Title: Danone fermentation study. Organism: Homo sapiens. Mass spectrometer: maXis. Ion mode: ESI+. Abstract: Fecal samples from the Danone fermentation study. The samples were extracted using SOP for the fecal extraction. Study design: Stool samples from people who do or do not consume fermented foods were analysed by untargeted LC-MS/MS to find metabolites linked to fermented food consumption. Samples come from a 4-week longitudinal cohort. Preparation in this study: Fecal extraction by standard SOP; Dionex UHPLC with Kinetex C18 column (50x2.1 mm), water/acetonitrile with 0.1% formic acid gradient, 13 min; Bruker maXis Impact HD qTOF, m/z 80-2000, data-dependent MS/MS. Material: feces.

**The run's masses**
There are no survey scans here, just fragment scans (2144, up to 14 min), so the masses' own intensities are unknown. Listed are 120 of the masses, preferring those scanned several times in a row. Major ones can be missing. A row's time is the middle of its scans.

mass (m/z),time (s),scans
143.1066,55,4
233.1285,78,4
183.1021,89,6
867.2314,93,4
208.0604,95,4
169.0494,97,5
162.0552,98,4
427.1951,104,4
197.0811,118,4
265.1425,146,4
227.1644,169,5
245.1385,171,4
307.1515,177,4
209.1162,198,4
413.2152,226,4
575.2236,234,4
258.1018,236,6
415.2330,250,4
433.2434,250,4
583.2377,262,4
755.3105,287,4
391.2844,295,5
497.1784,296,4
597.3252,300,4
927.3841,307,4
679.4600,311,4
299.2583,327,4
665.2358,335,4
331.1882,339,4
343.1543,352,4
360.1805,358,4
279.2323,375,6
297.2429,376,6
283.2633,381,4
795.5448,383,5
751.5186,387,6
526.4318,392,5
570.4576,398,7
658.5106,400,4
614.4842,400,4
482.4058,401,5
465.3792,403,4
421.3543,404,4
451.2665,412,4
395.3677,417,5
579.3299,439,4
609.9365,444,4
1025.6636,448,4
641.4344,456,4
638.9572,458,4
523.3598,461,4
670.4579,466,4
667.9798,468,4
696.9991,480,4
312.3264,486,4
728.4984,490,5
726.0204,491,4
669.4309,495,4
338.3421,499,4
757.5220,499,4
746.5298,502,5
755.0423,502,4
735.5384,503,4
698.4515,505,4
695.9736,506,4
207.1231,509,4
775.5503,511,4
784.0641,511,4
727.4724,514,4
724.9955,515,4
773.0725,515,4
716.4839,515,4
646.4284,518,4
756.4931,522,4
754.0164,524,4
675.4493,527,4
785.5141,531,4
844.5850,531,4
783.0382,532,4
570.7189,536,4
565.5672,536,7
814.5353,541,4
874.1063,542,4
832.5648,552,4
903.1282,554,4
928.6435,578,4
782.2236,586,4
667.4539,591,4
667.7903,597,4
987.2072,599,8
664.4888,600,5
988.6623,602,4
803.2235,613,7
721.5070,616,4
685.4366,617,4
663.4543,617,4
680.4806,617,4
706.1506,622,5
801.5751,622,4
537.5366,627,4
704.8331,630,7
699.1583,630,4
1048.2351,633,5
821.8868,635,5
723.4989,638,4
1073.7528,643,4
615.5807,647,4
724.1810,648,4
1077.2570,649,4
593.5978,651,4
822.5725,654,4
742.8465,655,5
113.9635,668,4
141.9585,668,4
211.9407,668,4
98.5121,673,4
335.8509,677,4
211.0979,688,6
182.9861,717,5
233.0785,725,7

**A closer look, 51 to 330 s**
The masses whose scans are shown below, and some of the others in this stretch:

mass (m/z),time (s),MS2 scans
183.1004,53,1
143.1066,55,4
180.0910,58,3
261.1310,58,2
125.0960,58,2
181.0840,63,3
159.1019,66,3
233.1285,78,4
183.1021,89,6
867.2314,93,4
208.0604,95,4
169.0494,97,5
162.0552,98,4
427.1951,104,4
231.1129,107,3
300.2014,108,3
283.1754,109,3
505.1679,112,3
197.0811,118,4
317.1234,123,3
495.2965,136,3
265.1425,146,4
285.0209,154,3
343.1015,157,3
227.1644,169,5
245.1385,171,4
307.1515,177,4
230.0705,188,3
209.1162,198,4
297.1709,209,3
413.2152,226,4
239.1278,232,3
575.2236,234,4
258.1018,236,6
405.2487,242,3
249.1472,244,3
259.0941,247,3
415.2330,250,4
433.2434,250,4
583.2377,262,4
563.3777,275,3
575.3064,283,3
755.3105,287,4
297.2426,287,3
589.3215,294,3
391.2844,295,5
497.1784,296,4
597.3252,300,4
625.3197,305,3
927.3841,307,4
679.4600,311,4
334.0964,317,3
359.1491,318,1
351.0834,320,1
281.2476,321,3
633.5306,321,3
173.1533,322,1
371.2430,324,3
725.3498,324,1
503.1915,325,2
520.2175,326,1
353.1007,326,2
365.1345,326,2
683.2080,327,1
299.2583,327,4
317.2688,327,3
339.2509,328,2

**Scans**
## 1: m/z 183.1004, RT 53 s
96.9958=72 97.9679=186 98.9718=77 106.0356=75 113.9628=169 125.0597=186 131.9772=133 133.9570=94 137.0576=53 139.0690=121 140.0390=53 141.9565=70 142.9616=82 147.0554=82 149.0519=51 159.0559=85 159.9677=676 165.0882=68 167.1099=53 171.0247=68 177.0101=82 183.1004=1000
Reads as inorganic or metal-containing ion. A better scan would help confirm this. Estimated probability 0.77.

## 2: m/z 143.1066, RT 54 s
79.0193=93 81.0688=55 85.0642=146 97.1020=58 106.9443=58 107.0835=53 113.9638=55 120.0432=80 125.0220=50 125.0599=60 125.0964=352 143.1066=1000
C8H15O2+; most likely C8H14O2 as [M+H]+. No structure assigned. A better scan would help confirm this. Estimated probability 0.89.
Ranked candidates for C8H14O2 [M+H]+:
- gamma-Octanolactone, CCCCC1CCC(=O)O1: 0.27
- 1-(5-methyloxolan-2-yl)propan-2-one, CC(=O)CC1CCC(C)O1: 0.09
- 5-ethenyl-6-methyloxan-2-ol, C=CC1CCC(O)OC1C: 0.04
- 6-methyl-3,3a,5,6,7,7a-hexahydro-2H-furo[3,2-b]pyran, CC1COC2CCOC2C1: 0.03
- not listed: 0.57

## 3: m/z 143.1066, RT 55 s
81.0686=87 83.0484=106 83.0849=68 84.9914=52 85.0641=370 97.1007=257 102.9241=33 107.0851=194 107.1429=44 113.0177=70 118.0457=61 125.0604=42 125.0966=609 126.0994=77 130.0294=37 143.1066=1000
C8H15O2+; most likely C8H14O2 as [M+H]+. No structure assigned. Estimated probability 0.78.

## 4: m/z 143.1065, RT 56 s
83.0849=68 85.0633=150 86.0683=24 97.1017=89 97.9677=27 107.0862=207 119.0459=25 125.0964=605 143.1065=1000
C8H15O2+; most likely C8H14O2 as [M+H]+. No structure assigned. A better scan would help confirm this. Estimated probability 0.74.

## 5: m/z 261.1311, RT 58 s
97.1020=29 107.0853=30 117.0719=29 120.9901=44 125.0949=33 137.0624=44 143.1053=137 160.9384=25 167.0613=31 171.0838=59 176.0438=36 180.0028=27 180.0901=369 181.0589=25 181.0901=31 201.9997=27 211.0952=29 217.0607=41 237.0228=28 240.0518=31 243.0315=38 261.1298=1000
Best ion formula, uncertain: C10H22NaO6+. Another ion of the same compound would help confirm this.

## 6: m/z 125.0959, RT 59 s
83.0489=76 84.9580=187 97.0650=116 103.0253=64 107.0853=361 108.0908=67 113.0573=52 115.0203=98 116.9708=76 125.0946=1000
C8H13O+; most likely C8H12O as [M+H]+. No structure assigned. A better scan would help confirm this. Estimated probability 0.82.
Ranked candidates for C8H12O [M+H]+:
- 3,6-dimethylcyclohex-3-en-1-one, CC1=CCC(C)C(=O)C1: 0.17
- 6-Methyl-3,5-heptadien-2-one, CC(=O)C=CC=C(C)C: 0.16
- 4,6-dimethylcyclohex-3-en-1-one, CC1=CCC(=O)C(C)C1: 0.05
- 3,5,5-trimethyl-2-cyclopenten-1-one, CC1=CC(=O)C(C)(C)C1: 0.03
- not listed: 0.59

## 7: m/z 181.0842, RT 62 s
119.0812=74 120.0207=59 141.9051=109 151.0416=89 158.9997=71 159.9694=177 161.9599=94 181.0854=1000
Reads as inorganic or metal-containing ion. A better scan would help confirm this. Estimated probability 0.70.

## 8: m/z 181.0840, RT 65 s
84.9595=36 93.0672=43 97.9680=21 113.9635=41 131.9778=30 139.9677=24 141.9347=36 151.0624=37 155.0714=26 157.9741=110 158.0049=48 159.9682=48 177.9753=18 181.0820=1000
Reads as inorganic or metal-containing ion. A better scan would help confirm this. Estimated probability 0.77.

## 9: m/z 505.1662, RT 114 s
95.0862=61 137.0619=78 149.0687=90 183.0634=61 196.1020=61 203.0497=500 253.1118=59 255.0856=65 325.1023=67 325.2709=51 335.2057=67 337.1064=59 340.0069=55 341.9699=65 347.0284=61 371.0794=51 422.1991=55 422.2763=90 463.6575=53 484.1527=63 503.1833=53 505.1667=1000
Best ion formula, uncertain: C23H30NaO11+. A better scan would help confirm this.

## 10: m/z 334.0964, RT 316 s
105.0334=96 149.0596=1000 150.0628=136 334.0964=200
No annotation.

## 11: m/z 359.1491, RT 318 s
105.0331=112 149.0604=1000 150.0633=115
[M+H]+ of C20H22O6, probably Triethylene glycol dibenzoate, O=C(OCCOCCOCCOC(=O)c1ccccc1)c1ccccc1. Estimated probability 0.89.
Ranked candidates for C20H22O6 [M+H]+:
- Triethylene glycol dibenzoate, O=C(OCCOCCOCCOC(=O)c1ccccc1)c1ccccc1: 0.89
- not listed: 0.11

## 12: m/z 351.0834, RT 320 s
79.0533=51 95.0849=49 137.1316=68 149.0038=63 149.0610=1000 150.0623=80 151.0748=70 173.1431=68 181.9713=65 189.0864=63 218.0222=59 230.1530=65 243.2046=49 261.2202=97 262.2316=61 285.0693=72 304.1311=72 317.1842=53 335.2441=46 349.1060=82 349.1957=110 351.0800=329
Best ion formula, uncertain: C18H16NaO6+.

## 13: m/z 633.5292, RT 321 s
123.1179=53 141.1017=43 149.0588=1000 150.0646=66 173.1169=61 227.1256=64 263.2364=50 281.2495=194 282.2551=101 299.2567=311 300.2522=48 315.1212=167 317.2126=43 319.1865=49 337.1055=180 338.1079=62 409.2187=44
Best ion formula, uncertain: C36H73O8+. Estimated probability 0.67.

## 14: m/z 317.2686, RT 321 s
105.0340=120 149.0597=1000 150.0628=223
C18H37O4+; most likely C18H36O4 as [M+H]+. No structure assigned.

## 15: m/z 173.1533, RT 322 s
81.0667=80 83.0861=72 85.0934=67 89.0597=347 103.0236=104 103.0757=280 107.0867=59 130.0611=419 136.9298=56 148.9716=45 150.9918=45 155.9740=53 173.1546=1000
C10H21O2+; most likely C10H20O2 as [M+H]+. No structure assigned.

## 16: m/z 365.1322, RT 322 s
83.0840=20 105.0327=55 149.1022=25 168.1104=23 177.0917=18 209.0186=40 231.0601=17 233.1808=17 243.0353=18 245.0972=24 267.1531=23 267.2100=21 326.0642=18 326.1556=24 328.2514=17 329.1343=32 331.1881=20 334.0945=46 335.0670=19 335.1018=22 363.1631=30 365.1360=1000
Not annotated.

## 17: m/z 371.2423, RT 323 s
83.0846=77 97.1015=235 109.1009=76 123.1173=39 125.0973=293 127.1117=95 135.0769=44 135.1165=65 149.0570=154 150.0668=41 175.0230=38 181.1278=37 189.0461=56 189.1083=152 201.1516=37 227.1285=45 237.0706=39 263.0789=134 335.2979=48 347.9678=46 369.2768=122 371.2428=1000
Best ion formula, uncertain: C20H35O6+. A better scan would help confirm this.

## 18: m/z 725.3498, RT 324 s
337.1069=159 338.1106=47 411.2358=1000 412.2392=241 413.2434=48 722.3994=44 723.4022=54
Best ion formula, uncertain: C38H54NaO12+. Estimated probability 0.52.

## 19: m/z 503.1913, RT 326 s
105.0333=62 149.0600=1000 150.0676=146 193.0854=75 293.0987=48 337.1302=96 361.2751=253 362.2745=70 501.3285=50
Best ion formula, uncertain: C26H31O10+. A better scan would help confirm this. Estimated probability 0.76.

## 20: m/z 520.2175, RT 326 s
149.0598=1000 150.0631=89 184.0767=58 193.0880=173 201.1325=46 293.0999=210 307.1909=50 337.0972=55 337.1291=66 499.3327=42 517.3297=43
Best ion formula, uncertain: C26H34NO10+. A better scan would help confirm this. Estimated probability 0.79.

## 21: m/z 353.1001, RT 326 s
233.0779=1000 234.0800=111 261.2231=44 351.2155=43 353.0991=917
C18H18NaO6+; most likely C18H18O6 as [M+Na]+. No structure assigned. A better scan would help confirm this. Estimated probability 0.84.
Ranked candidates for C18H18O6 [M+Na]+:
- O=C(OCCOCCOC(=O)c1ccccc1O)c1ccccc1 (in silico): 0.18
- not listed: 0.82

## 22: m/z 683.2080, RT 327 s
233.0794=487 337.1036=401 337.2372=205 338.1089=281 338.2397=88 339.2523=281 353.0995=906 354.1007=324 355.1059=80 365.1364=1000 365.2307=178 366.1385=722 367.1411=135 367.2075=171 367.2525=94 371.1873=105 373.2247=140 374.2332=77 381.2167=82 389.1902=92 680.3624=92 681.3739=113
Best ion formula, uncertain: C36H36NaO12+. A better scan would help confirm this. Estimated probability 0.81.

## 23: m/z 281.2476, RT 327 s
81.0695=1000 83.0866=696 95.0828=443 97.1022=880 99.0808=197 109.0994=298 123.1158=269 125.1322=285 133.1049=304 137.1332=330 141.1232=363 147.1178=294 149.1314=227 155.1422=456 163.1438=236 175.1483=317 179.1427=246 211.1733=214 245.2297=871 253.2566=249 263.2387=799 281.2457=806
Composition C18H33O2+; not identified further.

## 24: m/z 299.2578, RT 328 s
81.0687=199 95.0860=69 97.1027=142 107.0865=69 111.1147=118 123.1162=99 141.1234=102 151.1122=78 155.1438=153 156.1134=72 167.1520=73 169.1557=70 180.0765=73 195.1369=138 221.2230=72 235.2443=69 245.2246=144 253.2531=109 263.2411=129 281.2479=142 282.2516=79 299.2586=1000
Composition C18H35O3+; not identified further.

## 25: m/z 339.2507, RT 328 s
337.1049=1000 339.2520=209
Appears at about the same time as scan 14, and together they fit one molecule, C18H36O4, as [M+H]+ there and [M+Na]+ here. That would make the ion C18H36NaO4+.

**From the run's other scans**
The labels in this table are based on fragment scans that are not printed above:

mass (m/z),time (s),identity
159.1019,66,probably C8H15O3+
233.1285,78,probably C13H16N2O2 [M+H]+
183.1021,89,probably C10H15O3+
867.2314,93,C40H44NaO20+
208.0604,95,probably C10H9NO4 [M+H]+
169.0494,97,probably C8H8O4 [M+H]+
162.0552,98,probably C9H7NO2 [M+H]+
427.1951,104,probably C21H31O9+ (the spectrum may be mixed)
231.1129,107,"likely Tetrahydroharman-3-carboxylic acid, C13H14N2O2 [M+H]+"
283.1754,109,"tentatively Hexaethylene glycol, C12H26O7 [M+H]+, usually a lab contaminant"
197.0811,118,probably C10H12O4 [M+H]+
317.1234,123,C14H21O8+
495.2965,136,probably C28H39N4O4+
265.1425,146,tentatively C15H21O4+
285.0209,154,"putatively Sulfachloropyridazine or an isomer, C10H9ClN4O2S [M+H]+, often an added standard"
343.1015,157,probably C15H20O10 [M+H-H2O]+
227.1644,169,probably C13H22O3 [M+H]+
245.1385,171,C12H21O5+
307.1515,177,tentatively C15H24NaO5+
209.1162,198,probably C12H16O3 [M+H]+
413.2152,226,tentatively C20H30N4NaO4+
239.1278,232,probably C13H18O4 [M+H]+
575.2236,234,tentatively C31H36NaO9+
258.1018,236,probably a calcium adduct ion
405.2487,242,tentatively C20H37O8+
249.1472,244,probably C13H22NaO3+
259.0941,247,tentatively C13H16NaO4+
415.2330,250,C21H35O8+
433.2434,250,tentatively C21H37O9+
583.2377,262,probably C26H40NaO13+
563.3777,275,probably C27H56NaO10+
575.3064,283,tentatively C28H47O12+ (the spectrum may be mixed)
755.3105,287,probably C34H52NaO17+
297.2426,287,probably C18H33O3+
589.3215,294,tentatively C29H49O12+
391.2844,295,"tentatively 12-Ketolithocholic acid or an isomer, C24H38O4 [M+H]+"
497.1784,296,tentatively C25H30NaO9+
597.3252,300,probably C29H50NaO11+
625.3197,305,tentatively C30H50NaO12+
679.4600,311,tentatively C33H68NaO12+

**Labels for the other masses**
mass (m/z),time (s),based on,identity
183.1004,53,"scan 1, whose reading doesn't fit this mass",not assigned
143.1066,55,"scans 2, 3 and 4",probably C8H14O2 [M+H]+
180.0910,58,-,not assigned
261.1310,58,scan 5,tentatively C10H22NaO6+
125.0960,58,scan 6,probably C8H12O [M+H]+
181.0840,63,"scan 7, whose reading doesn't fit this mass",not assigned
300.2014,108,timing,"probably [M+NH4]+ of the molecule that gives 283.1754 (tentatively Hexaethylene glycol), usually a lab contaminant"
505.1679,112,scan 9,tentatively C23H30NaO11+
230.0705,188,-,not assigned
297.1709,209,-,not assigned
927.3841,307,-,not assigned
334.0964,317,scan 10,not assigned
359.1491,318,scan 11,"likely Triethylene glycol dibenzoate, C20H22O6 [M+H]+, usually a lab contaminant"
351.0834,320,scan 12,tentatively C18H16NaO6+
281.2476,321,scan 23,probably C18H33O2+
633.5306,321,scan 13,tentatively C36H73O8+
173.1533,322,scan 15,probably C10H20O2 [M+H]+
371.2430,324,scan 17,tentatively C20H35O6+
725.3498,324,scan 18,tentatively C38H54NaO12+
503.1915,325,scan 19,tentatively C26H31O10+
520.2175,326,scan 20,tentatively C26H34NO10+
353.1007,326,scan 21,probably C18H18O6 [M+Na]+
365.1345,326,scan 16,not assigned
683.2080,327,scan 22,tentatively C36H36NaO12+
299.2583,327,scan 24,probably C18H35O3+
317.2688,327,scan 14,probably C18H36O4 [M+H]+
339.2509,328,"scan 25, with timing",probably [M+Na]+ of the molecule that gives 317.2688 (C18H36O4)

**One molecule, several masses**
- At 109 s, 2 masses probably come from one molecule, tentatively Hexaethylene glycol (C12H26O7), usually a lab contaminant: 283.1754 [M+H]+ and 300.2014 [M+NH4]+.
- At 327 s, 2 masses probably come from one molecule, C18H36O4: 317.2688 [M+H]+ and 339.2509 [M+Na]+.